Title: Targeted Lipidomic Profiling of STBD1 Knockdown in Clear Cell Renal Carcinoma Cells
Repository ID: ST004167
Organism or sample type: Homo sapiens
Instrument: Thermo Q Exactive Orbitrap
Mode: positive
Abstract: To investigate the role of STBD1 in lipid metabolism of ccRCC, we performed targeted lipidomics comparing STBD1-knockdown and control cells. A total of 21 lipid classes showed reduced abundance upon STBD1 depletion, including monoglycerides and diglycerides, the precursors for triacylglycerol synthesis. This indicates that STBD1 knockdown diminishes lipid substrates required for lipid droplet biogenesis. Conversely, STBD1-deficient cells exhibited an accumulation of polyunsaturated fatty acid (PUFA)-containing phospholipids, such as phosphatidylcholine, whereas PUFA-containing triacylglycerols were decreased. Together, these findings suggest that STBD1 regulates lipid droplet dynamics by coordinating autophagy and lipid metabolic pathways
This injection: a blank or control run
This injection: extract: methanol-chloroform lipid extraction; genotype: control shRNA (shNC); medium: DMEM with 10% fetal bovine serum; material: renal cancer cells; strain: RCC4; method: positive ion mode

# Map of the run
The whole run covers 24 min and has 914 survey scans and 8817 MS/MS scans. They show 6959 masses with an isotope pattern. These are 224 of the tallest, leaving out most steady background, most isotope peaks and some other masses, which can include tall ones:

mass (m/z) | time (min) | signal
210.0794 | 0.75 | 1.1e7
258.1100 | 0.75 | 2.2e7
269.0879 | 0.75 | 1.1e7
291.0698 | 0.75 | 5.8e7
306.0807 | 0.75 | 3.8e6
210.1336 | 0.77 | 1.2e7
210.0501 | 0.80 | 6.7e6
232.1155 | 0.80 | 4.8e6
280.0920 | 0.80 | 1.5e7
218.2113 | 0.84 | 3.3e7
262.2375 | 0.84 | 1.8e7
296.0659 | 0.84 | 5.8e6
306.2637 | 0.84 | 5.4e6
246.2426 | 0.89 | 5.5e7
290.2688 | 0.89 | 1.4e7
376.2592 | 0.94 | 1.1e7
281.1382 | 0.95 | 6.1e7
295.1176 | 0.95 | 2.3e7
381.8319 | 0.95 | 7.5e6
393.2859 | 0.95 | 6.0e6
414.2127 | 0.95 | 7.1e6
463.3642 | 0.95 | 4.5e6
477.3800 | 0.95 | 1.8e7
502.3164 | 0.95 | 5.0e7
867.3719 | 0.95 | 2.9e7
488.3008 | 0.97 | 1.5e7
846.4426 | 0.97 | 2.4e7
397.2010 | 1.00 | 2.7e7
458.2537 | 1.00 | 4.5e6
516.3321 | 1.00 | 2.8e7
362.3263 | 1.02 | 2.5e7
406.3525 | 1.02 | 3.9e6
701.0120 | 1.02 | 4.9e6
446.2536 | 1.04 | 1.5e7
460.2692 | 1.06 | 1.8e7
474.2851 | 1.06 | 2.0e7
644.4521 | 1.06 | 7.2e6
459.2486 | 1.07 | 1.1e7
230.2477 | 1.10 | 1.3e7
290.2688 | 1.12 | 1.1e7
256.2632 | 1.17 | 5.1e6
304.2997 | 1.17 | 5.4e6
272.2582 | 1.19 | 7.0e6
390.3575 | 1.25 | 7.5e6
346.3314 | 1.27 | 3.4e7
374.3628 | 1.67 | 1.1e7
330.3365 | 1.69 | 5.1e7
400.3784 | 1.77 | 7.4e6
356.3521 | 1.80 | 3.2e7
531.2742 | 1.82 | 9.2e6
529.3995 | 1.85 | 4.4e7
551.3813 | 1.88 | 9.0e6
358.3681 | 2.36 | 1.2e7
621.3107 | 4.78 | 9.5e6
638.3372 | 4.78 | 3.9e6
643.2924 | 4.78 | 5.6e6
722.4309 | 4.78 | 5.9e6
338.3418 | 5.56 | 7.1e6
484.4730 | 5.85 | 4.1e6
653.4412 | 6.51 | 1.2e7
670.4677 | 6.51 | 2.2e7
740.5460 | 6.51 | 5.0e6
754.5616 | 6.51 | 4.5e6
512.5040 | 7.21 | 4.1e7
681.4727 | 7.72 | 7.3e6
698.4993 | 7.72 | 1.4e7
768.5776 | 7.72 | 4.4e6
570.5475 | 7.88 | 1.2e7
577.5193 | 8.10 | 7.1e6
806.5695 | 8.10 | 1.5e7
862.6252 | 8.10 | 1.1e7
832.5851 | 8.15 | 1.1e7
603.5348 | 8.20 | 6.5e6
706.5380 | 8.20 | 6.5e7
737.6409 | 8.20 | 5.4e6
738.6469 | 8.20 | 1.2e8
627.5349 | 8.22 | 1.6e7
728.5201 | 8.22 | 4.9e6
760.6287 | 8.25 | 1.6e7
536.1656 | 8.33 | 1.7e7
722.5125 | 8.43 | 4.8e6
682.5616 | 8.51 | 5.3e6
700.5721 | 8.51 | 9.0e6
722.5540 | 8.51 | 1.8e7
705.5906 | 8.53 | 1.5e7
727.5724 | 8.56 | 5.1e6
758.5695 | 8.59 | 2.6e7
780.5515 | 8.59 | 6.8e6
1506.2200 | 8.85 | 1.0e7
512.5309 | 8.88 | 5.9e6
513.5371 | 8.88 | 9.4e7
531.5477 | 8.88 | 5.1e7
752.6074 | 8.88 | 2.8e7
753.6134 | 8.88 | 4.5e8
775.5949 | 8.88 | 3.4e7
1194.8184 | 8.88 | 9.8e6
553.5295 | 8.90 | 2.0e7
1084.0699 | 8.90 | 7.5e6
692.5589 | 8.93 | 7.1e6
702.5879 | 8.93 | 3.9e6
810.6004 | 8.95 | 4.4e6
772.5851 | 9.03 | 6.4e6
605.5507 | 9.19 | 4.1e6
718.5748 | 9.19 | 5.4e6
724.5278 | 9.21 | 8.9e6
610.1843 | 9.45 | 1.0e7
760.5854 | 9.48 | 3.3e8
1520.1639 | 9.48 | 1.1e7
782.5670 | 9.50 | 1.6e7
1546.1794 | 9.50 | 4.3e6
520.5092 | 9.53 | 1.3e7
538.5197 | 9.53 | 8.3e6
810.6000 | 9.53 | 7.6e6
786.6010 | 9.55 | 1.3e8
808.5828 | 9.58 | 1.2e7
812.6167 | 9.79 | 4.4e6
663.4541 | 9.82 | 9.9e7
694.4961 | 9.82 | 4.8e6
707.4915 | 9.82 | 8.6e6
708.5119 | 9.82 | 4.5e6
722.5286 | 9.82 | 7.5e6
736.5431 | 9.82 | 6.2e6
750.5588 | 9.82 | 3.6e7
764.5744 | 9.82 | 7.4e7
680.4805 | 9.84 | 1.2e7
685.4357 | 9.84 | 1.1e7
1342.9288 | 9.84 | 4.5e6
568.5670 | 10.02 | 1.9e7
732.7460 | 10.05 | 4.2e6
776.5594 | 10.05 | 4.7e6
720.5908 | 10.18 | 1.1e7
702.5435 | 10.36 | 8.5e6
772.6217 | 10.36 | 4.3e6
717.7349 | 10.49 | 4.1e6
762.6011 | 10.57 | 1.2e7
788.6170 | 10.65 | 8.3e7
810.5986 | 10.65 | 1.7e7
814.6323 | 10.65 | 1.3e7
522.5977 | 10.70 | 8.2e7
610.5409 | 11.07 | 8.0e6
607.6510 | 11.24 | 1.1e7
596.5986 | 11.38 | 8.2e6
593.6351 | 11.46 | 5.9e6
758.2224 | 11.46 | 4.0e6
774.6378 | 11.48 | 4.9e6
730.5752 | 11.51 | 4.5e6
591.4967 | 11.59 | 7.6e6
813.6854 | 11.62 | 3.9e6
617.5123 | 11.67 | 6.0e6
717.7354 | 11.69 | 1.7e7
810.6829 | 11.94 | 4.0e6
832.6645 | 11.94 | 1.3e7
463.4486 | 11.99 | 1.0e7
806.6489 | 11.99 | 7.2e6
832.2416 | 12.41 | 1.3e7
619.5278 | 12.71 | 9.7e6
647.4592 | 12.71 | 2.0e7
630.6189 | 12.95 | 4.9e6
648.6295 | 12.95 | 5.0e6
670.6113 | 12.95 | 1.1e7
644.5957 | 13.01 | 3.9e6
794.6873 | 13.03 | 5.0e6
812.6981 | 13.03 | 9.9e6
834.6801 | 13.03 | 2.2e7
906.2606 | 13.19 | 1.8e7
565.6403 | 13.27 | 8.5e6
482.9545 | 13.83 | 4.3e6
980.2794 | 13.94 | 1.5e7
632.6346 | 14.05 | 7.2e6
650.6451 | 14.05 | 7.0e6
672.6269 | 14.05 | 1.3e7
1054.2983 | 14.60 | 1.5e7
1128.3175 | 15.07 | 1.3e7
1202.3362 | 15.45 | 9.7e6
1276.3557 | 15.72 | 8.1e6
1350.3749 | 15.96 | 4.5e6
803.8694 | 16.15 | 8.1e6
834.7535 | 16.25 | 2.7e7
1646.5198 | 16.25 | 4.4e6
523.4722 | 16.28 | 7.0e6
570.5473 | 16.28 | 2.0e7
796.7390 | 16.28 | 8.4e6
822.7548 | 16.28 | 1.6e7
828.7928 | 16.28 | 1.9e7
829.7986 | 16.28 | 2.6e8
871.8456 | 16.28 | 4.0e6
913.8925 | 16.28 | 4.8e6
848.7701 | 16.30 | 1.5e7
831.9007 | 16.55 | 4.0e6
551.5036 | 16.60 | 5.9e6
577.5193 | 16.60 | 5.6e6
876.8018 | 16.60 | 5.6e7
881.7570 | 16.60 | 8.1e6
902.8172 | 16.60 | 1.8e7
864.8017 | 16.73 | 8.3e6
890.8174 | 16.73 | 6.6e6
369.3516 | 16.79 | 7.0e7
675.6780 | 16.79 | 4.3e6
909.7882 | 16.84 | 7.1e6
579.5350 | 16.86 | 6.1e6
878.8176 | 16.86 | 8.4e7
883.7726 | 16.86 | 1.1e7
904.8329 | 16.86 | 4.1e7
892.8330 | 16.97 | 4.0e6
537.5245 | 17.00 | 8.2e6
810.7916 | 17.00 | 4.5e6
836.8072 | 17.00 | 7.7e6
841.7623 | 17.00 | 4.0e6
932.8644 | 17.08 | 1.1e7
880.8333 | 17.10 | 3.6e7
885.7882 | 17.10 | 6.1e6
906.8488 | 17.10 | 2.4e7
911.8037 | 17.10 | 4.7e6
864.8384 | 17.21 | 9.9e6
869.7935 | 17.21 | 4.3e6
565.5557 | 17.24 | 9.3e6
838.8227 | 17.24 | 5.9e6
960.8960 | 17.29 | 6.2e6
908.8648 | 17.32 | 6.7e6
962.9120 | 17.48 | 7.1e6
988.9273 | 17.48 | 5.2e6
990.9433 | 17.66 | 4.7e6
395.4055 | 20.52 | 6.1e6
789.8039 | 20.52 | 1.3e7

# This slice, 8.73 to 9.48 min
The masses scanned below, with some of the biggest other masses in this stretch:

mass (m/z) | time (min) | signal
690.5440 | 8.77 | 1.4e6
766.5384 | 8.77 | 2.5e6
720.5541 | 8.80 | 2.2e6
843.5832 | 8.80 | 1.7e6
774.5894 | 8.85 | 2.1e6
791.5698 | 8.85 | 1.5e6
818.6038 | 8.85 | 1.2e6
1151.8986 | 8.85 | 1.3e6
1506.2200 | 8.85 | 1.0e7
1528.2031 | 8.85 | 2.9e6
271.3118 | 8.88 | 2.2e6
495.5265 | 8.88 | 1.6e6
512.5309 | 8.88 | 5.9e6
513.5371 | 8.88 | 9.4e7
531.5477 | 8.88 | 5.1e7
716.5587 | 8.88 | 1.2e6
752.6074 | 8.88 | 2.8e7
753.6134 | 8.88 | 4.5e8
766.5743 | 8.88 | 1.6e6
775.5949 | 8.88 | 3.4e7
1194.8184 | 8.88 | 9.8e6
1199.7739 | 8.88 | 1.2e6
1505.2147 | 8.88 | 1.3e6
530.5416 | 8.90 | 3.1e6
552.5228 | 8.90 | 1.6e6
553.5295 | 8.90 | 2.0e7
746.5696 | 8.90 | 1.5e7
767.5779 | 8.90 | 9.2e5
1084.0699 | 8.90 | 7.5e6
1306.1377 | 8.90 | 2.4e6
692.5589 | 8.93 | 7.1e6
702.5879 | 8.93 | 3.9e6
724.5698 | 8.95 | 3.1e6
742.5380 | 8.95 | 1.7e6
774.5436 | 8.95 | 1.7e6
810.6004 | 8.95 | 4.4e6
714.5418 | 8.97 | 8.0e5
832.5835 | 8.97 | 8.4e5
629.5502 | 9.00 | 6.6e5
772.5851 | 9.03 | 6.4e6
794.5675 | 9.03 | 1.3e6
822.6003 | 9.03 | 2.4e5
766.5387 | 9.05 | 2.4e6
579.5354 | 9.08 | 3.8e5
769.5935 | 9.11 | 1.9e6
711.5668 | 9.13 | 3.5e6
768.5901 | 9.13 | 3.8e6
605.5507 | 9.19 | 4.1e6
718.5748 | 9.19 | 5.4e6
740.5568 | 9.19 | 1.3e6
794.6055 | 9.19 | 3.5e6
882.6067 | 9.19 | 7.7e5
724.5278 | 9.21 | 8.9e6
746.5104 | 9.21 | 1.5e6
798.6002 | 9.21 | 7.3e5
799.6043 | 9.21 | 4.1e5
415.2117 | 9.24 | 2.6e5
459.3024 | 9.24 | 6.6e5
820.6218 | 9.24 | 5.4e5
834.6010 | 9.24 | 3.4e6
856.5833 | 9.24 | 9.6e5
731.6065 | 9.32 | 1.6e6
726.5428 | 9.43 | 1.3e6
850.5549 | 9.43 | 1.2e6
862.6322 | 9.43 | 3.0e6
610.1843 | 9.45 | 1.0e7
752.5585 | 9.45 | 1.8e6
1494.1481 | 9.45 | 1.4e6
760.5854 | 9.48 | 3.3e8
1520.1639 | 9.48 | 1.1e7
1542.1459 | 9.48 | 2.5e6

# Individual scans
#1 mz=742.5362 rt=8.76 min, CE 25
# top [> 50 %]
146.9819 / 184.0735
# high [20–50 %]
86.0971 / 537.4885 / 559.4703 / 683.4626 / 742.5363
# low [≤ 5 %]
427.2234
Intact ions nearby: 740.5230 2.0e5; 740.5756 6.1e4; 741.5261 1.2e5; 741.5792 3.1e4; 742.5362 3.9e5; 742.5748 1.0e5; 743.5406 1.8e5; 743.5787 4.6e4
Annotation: Probably PC 31:0, C39H78NO8P, as [M+Na]+. Estimated probability 0.81.
Annotated peaks: 86.0971 C5H12N+ | 146.9819 C2H5NaO4P+ | 537.4885 C32H66NaO4+ | 742.5363 precursor

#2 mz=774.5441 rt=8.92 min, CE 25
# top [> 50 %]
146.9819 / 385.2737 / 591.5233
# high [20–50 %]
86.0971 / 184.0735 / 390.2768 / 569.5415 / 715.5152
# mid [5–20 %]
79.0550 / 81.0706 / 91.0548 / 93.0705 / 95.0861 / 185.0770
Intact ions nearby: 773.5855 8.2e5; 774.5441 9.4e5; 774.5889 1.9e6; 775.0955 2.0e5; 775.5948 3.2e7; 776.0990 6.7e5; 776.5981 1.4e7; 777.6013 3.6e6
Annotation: Ion formula C45H77NO7P+; adduct and structure open. The spectrum may be mixed.

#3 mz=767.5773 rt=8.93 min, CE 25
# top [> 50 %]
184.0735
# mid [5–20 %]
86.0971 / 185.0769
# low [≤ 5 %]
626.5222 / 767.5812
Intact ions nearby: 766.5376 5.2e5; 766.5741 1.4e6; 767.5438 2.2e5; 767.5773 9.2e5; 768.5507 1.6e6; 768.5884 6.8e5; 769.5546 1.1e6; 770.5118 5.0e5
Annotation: Ion formula C44H81NO7P+; adduct and structure open. Estimated probability 0.98. Class: Glycerophospholipids. The selected precursor is its M+1 isotope peak.

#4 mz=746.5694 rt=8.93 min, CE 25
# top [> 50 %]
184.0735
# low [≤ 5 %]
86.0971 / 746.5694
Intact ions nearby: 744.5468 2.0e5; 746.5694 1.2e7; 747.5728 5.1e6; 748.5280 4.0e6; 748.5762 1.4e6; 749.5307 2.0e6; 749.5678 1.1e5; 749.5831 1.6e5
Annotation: Ion C41H81NO8P+, likely [M+H]+ of C41H80NO8P; structure open. Estimated probability 0.92. Class: Glycerophospholipids.
Annotated peaks: 86.0971 C5H12N+ | 184.0735 C5H15NO4P+ | 746.5694 precursor

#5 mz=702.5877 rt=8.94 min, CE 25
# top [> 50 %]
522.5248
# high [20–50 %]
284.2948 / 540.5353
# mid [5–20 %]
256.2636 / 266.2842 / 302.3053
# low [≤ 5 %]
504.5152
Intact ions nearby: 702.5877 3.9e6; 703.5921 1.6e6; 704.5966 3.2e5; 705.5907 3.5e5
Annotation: Ion formula C40H80NO8+; adduct and structure open.

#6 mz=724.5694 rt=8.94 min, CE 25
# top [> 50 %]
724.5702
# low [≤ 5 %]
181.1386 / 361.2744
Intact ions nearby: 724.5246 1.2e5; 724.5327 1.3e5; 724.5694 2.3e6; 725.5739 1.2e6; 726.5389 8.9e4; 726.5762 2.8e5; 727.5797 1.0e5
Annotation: A weak lead: HexCer 34:0;O2, C40H79NO8, [M+Na]+. This ion alone may not settle the call. Estimated probability 0.64.

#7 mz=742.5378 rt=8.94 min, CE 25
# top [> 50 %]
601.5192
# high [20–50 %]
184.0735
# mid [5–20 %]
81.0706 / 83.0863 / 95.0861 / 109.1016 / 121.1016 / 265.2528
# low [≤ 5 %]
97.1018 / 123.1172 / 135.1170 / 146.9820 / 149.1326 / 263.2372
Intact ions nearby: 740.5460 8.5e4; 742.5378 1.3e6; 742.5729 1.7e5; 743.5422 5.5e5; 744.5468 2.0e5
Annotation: Ion formula C41H77NO8P+; adduct and structure open.

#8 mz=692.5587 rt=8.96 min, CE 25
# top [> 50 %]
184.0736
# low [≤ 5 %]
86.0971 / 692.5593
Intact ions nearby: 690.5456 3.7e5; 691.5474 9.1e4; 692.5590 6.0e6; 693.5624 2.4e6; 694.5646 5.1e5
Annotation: [M+H]+ of PC O-30:0, C38H78NO7P. Estimated probability 0.96.
Annotated peaks: 184.0736 C5H15NO4P+ | 692.5593 precursor

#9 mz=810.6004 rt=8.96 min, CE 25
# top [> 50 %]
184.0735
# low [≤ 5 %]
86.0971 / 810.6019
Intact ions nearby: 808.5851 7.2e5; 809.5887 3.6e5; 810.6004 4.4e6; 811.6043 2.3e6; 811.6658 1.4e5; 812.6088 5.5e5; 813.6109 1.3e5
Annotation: Ion C46H85NO8P+, likely [M+H]+ of C46H84NO8P; structure open. Estimated probability 1.00. Class: Glycerophospholipids.
Annotated peaks: 86.0971 C5H12N+ | 184.0735 C5H15NO4P+ | 810.6019 precursor

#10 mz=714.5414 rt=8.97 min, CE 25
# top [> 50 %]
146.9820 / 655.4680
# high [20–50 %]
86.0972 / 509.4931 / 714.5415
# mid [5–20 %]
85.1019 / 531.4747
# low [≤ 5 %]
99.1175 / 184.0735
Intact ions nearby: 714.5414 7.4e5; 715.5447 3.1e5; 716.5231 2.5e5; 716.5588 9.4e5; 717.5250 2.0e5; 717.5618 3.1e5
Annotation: Comes out with scan 8, and together they fit one molecule, C38H78NO7P, as [M+H]+ there and [M+Na]+ here. So this ion is probably C38H78NNaO7P+.

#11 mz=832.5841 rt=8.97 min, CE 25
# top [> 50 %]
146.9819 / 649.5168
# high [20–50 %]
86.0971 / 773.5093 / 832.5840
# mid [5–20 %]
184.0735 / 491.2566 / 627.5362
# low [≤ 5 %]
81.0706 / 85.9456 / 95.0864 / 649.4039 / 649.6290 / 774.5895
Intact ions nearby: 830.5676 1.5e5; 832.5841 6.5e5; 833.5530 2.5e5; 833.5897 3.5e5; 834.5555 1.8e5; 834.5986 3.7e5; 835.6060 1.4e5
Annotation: Appears at about the same time as scan 9, and the two masses fit one molecule, C46H84NO8P, as [M+H]+ there and [M+Na]+ here. That would make the ion C46H84NNaO8P+.
Annotated peaks: 86.0971 C5H12N+ | 146.9819 C2H5NaO4P+ | 491.2566 C25H41NaO6P+ | 832.5840 precursor

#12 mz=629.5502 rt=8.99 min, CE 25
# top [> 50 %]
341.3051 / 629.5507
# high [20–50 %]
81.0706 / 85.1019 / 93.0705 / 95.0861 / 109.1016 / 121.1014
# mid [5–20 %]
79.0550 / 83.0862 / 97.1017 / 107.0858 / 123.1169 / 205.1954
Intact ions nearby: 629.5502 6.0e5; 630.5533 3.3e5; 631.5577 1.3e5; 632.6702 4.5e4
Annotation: Tentative composition C41H73O4+. Estimated probability 0.74.
Annotated peaks: 79.0550 C6H7+ | 81.0706 C6H9+ | 83.0862 C6H11+ | 85.1019 C6H13+ | 93.0705 C7H9+ | 95.0861 C7H11+ | 97.1017 C7H13+ | 107.0858 C8H11+ | 109.1016 C8H13+ | 121.1014 C9H13+ | 123.1169 C9H15+ | 205.1954 C15H25+ | 629.5507 precursor

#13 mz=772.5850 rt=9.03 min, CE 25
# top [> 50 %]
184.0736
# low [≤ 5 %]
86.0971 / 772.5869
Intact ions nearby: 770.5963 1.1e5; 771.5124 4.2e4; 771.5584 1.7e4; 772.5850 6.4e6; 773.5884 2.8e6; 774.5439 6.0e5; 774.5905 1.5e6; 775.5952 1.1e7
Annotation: Ion C43H83NO8P+, likely [M+H]+ of C43H82NO8P; structure open. Estimated probability 0.99. Class: Glycerophospholipids.
Annotated peaks: 86.0971 C5H12N+ | 184.0736 C5H15NO4P+ | 772.5869 precursor

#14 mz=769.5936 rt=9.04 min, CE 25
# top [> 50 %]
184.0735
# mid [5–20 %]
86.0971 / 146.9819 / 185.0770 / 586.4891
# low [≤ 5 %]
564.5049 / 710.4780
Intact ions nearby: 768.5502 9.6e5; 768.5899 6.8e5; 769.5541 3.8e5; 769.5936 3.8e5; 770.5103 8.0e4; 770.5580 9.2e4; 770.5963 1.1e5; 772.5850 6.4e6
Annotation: Probably PC O-36:4, C44H82NO7P, as [M+H]+. The selected precursor is its M+1 isotope peak. Estimated probability 0.87. The spectrum may be mixed.

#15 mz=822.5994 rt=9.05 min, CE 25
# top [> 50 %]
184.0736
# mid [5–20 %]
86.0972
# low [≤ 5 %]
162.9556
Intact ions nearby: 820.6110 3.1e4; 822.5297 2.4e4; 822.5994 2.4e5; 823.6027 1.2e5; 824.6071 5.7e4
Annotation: Ion formula C47H85NO8P+; adduct and structure open. Estimated probability 0.99. Class: Glycerophospholipids.
Annotated peaks: 86.0972 C5H12N+ | 184.0736 C5H15NO4P+

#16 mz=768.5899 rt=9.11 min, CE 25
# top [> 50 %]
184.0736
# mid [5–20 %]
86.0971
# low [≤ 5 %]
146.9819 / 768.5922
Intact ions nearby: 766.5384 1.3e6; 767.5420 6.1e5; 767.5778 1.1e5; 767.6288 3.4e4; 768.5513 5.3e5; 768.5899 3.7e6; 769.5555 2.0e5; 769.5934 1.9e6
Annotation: Ion formula C44H83NO7P+; adduct and structure open. Estimated probability 0.96. Class: Glycerophospholipids.
Annotated peaks: 86.0971 C5H12N+ | 184.0736 C5H15NO4P+ | 768.5922 precursor

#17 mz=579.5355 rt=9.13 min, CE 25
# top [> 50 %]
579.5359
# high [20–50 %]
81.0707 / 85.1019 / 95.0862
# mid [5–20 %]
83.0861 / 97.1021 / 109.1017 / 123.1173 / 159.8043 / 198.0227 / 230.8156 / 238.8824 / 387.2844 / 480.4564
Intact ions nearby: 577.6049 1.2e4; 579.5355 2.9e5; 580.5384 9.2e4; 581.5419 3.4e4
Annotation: Tentative composition C37H71O4+. Estimated probability 0.67.
Annotated peaks: 81.0707 C6H9+ | 83.0861 C6H11+ | 85.1019 C6H13+ | 95.0862 C7H11+ | 97.1021 C7H13+ | 109.1017 C8H13+ | 123.1173 C9H15+ | 579.5359 precursor

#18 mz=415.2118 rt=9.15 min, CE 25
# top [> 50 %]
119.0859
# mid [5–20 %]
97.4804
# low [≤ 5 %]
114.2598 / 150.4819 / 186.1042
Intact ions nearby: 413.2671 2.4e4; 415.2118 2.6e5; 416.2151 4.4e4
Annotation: Tentative composition C24H31O6+. This scan alone may not settle the call. Estimated probability 0.90.
Possible structures (probability): Schizandrin, COc1cc2c(c(OC)c1OC)-c1c(cc(OC)c(OC)c1OC)CC(C)(O)C(C)C2 as [M+H-H2O]+, p=0.28 | Dimethyldibenzylidene sorbitol, Cc1ccc(C2OC3COC(c4ccc(C)c(C)c4)OC3C(C(O)CO)O2)cc1C as [M+H]+, p=0.06 | CCc1ccc(C2OC3COC(c4ccc(CC)cc4)OC3C(C(O)CO)O2)cc1 as [M+H]+, p=0.04 | not listed, p=0.62
Annotated peaks: 119.0859 C9H11+

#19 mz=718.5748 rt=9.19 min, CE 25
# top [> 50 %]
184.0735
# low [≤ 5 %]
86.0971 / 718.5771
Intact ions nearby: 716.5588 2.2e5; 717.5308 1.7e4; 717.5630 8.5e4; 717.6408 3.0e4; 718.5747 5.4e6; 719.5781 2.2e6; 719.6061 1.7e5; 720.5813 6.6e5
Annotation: Ion C40H81NO7P+, likely [M+H]+ of C40H80NO7P; structure open. Estimated probability 0.96. Class: Glycerophospholipids.
Annotated peaks: 184.0735 C5H15NO4P+ | 718.5771 precursor

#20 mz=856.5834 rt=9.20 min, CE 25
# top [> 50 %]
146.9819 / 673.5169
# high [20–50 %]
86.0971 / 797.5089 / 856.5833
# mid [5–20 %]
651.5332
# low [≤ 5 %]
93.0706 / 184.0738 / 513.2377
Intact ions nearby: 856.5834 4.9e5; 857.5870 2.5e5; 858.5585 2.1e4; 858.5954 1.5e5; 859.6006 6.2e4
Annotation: A weak lead: PC 40:6, C48H84NO8P, [M+Na]+. Estimated probability 0.60.
Annotated peaks: 86.0971 C5H12N+ | 146.9819 C2H5NaO4P+ | 673.5169 C36H75NaO7P+ | 856.5833 precursor

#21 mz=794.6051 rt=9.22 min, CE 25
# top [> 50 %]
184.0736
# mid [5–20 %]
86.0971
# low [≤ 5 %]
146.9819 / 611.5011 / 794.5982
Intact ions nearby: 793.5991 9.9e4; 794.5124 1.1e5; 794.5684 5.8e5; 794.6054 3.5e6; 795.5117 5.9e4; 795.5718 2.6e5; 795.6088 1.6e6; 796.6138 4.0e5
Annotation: Ion C46H85NO7P+, likely [M+H]+ of C46H84NO7P; structure open. Estimated probability 0.96. Class: Glycerophospholipids.
Annotated peaks: 86.0971 C5H12N+ | 184.0736 C5H15NO4P+

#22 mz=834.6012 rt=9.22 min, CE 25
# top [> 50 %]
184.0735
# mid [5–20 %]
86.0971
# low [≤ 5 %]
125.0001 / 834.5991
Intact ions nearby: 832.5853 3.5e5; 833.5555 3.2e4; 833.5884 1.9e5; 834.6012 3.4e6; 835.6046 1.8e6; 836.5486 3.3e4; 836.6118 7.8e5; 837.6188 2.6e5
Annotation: Comes out with scan 20, and together they fit one molecule, C48H84NO8P, as [M+Na]+ there and [M+H]+ here. So this ion is probably C48H85NO8P+.
Annotated peaks: 86.0971 C5H12N+ | 184.0735 C5H15NO4P+ | 834.5991 precursor

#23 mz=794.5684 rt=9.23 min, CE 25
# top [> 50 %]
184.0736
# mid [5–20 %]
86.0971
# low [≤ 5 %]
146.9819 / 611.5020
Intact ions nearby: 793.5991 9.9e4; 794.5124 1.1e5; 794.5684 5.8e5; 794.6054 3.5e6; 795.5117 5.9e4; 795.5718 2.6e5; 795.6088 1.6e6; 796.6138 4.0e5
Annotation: Appears at about the same time as scan 13, and the two masses fit one molecule, C43H82NO8P, as [M+H]+ there and [M+Na]+ here. So this ion is probably C43H82NNaO8P+.
Annotated peaks: 86.0971 C5H12N+

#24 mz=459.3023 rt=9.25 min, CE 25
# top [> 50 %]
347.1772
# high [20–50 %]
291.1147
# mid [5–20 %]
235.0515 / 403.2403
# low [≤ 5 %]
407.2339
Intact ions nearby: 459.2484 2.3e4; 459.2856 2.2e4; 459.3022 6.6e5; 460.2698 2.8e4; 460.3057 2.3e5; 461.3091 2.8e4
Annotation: Tentative composition C28H44O3P+.

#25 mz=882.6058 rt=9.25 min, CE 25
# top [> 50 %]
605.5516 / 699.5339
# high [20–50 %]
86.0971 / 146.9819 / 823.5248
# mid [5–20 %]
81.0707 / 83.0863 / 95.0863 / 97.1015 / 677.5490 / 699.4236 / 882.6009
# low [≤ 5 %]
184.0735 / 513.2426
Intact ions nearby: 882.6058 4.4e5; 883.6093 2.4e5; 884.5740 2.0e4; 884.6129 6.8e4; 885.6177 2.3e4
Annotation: Ion formula C45H89NO13P+; adduct and structure open. Estimated probability 0.91. Class: Glycerophospholipids. This ion alone may not settle the call.
Annotated peaks: 81.0707 C6H9+ | 83.0863 C6H11+ | 95.0863 C7H11+ | 97.1015 C7H13+ | 605.5516 C39H73O4+ | 699.5339 C40H76O7P+ | 882.6009 precursor

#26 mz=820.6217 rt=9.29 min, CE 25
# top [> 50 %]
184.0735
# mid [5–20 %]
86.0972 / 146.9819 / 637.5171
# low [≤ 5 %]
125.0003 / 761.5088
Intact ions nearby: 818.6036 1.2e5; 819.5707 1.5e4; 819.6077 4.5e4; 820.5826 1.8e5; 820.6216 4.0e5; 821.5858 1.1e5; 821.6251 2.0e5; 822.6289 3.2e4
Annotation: Ion C48H87NO7P+, likely [M+H]+ of C48H86NO7P; structure open. Estimated probability 0.89. Class: Glycerophospholipids.
Annotated peaks: 86.0972 C5H12N+ | 184.0735 C5H15NO4P+

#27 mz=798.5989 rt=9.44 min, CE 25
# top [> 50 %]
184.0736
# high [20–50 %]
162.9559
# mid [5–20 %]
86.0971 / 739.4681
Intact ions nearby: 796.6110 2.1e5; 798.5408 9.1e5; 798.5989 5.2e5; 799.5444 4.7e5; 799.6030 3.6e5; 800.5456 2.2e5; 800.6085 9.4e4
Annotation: Ion C45H85NO8P+, likely [M+H]+ of C45H84NO8P; structure open. Estimated probability 1.00. Class: Glycerophospholipids.
Annotated peaks: 86.0971 C5H12N+ | 184.0736 C5H15NO4P+

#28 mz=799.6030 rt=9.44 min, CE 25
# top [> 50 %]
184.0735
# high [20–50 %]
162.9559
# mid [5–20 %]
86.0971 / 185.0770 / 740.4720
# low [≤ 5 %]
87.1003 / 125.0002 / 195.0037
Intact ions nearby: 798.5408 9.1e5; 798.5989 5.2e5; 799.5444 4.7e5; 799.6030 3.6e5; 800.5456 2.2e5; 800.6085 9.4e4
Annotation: Tentative composition C45H85NO8P+. The spectrum may be mixed.

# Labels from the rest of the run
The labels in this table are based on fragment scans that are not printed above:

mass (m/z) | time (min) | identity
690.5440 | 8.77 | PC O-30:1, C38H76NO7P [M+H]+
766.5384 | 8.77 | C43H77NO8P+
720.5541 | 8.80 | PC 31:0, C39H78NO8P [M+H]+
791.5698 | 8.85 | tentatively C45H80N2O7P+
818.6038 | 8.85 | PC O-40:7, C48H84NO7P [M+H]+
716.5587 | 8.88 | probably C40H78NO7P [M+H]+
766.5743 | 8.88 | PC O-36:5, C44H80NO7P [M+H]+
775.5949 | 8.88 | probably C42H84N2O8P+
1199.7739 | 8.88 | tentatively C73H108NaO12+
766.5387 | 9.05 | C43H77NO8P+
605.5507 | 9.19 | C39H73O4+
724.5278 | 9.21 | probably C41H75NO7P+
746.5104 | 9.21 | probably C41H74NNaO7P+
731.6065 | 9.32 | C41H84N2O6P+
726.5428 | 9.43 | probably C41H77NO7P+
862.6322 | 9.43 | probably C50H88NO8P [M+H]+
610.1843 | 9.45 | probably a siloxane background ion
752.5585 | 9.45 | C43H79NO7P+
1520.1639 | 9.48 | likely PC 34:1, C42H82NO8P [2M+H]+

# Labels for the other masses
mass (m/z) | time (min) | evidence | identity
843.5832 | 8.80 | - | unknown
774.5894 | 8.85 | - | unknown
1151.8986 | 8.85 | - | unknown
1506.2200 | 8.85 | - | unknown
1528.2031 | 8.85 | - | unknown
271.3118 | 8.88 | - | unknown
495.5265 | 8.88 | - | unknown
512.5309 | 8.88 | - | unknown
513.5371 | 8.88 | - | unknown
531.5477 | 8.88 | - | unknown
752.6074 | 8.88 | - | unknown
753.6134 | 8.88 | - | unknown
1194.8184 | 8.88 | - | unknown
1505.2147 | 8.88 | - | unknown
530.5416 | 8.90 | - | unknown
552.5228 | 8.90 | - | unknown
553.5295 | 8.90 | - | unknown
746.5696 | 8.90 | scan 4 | probably C41H80NO8P [M+H]+
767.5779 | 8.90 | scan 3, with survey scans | probably an isotope peak of 766.5743
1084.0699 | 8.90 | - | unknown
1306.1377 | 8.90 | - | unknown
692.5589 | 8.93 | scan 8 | PC O-30:0, C38H78NO7P [M+H]+
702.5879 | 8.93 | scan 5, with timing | probably [M+H]+ of the molecule that gives 724.5698 (tentatively HexCer 34:0;O2)
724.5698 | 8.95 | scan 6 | tentatively HexCer 34:0;O2, C40H79NO8 [M+Na]+
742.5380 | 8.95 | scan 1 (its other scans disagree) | likely PC 31:0, C39H78NO8P [M+Na]+
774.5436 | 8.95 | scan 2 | probably C45H77NO7P+ (the spectrum may be mixed)
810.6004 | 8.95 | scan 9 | probably C46H84NO8P [M+H]+
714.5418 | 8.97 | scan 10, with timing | probably [M+Na]+ of the molecule that gives 692.5589 (PC O-30:0)
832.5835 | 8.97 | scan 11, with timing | probably [M+Na]+ of the molecule that gives 810.6004 (C46H84NO8P)
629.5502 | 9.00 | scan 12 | tentatively C41H73O4+
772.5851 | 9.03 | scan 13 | probably C43H82NO8P [M+H]+
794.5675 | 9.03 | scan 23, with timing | probably [M+Na]+ of the molecule that gives 772.5851 (C43H82NO8P)
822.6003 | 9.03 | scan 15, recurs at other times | C47H85NO8P+ (perhaps background, or a peak's tail)
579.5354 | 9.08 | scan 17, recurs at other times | tentatively C37H71O4+ (perhaps background, or a peak's tail)
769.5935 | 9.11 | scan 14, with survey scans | probably an isotope peak of 768.5901
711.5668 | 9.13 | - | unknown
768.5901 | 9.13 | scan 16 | C44H83NO7P+
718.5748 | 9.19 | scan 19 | probably C40H80NO7P [M+H]+
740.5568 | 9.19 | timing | probably [M+Na]+ of the molecule that gives 718.5748 (C40H80NO7P)
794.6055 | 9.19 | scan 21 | probably C46H84NO7P [M+H]+
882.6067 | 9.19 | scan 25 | probably C45H89NO13P+
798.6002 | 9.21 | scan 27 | probably C45H84NO8P [M+H]+
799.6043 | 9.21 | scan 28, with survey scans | probably an isotope peak of 798.6002
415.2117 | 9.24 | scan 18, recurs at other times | tentatively C24H31O6+ (perhaps background, or a peak's tail)
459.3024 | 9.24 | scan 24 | tentatively C28H44O3P+
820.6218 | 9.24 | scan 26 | probably C48H86NO7P [M+H]+
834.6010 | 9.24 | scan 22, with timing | probably [M+H]+ of the molecule that gives 856.5833 (tentatively PC 40:6)
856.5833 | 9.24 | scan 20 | tentatively PC 40:6, C48H84NO8P [M+Na]+
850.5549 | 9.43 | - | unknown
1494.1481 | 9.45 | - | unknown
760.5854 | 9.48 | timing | probably [M+H]+ of the molecule that gives 1520.1639 (likely PC 34:1)
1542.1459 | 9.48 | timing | probably [2M+Na]+ of the molecule that gives 1520.1639 (likely PC 34:1)

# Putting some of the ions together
- At 8.93 min, 2 masses probably come from one molecule, PC O-30:0 (C38H78NO7P): 692.5589 [M+H]+ and 714.5418 [M+Na]+.
- At 8.95 min, 2 masses probably come from one molecule, tentatively HexCer 34:0;O2 (C40H79NO8): 724.5698 [M+Na]+ and 702.5879 [M+H]+.
- At 8.95 min, 2 masses probably come from one molecule, C46H84NO8P: 810.6004 [M+H]+ and 832.5835 [M+Na]+.
- At 9.03 min, 2 masses probably come from one molecule, C43H82NO8P: 772.5851 [M+H]+ and 794.5675 [M+Na]+.
- At 9.19 min, 2 masses probably come from one molecule, C40H80NO7P: 718.5748 [M+H]+ and 740.5568 [M+Na]+.
- At 9.24 min, 2 masses probably come from one molecule, tentatively PC 40:6 (C48H84NO8P): 856.5833 [M+Na]+ and 834.6010 [M+H]+.
- At 9.48 min, 3 masses probably come from one molecule, likely PC 34:1 (C42H82NO8P): 1520.1639 [2M+H]+, 760.5854 [M+H]+ and 1542.1459 [2M+Na]+.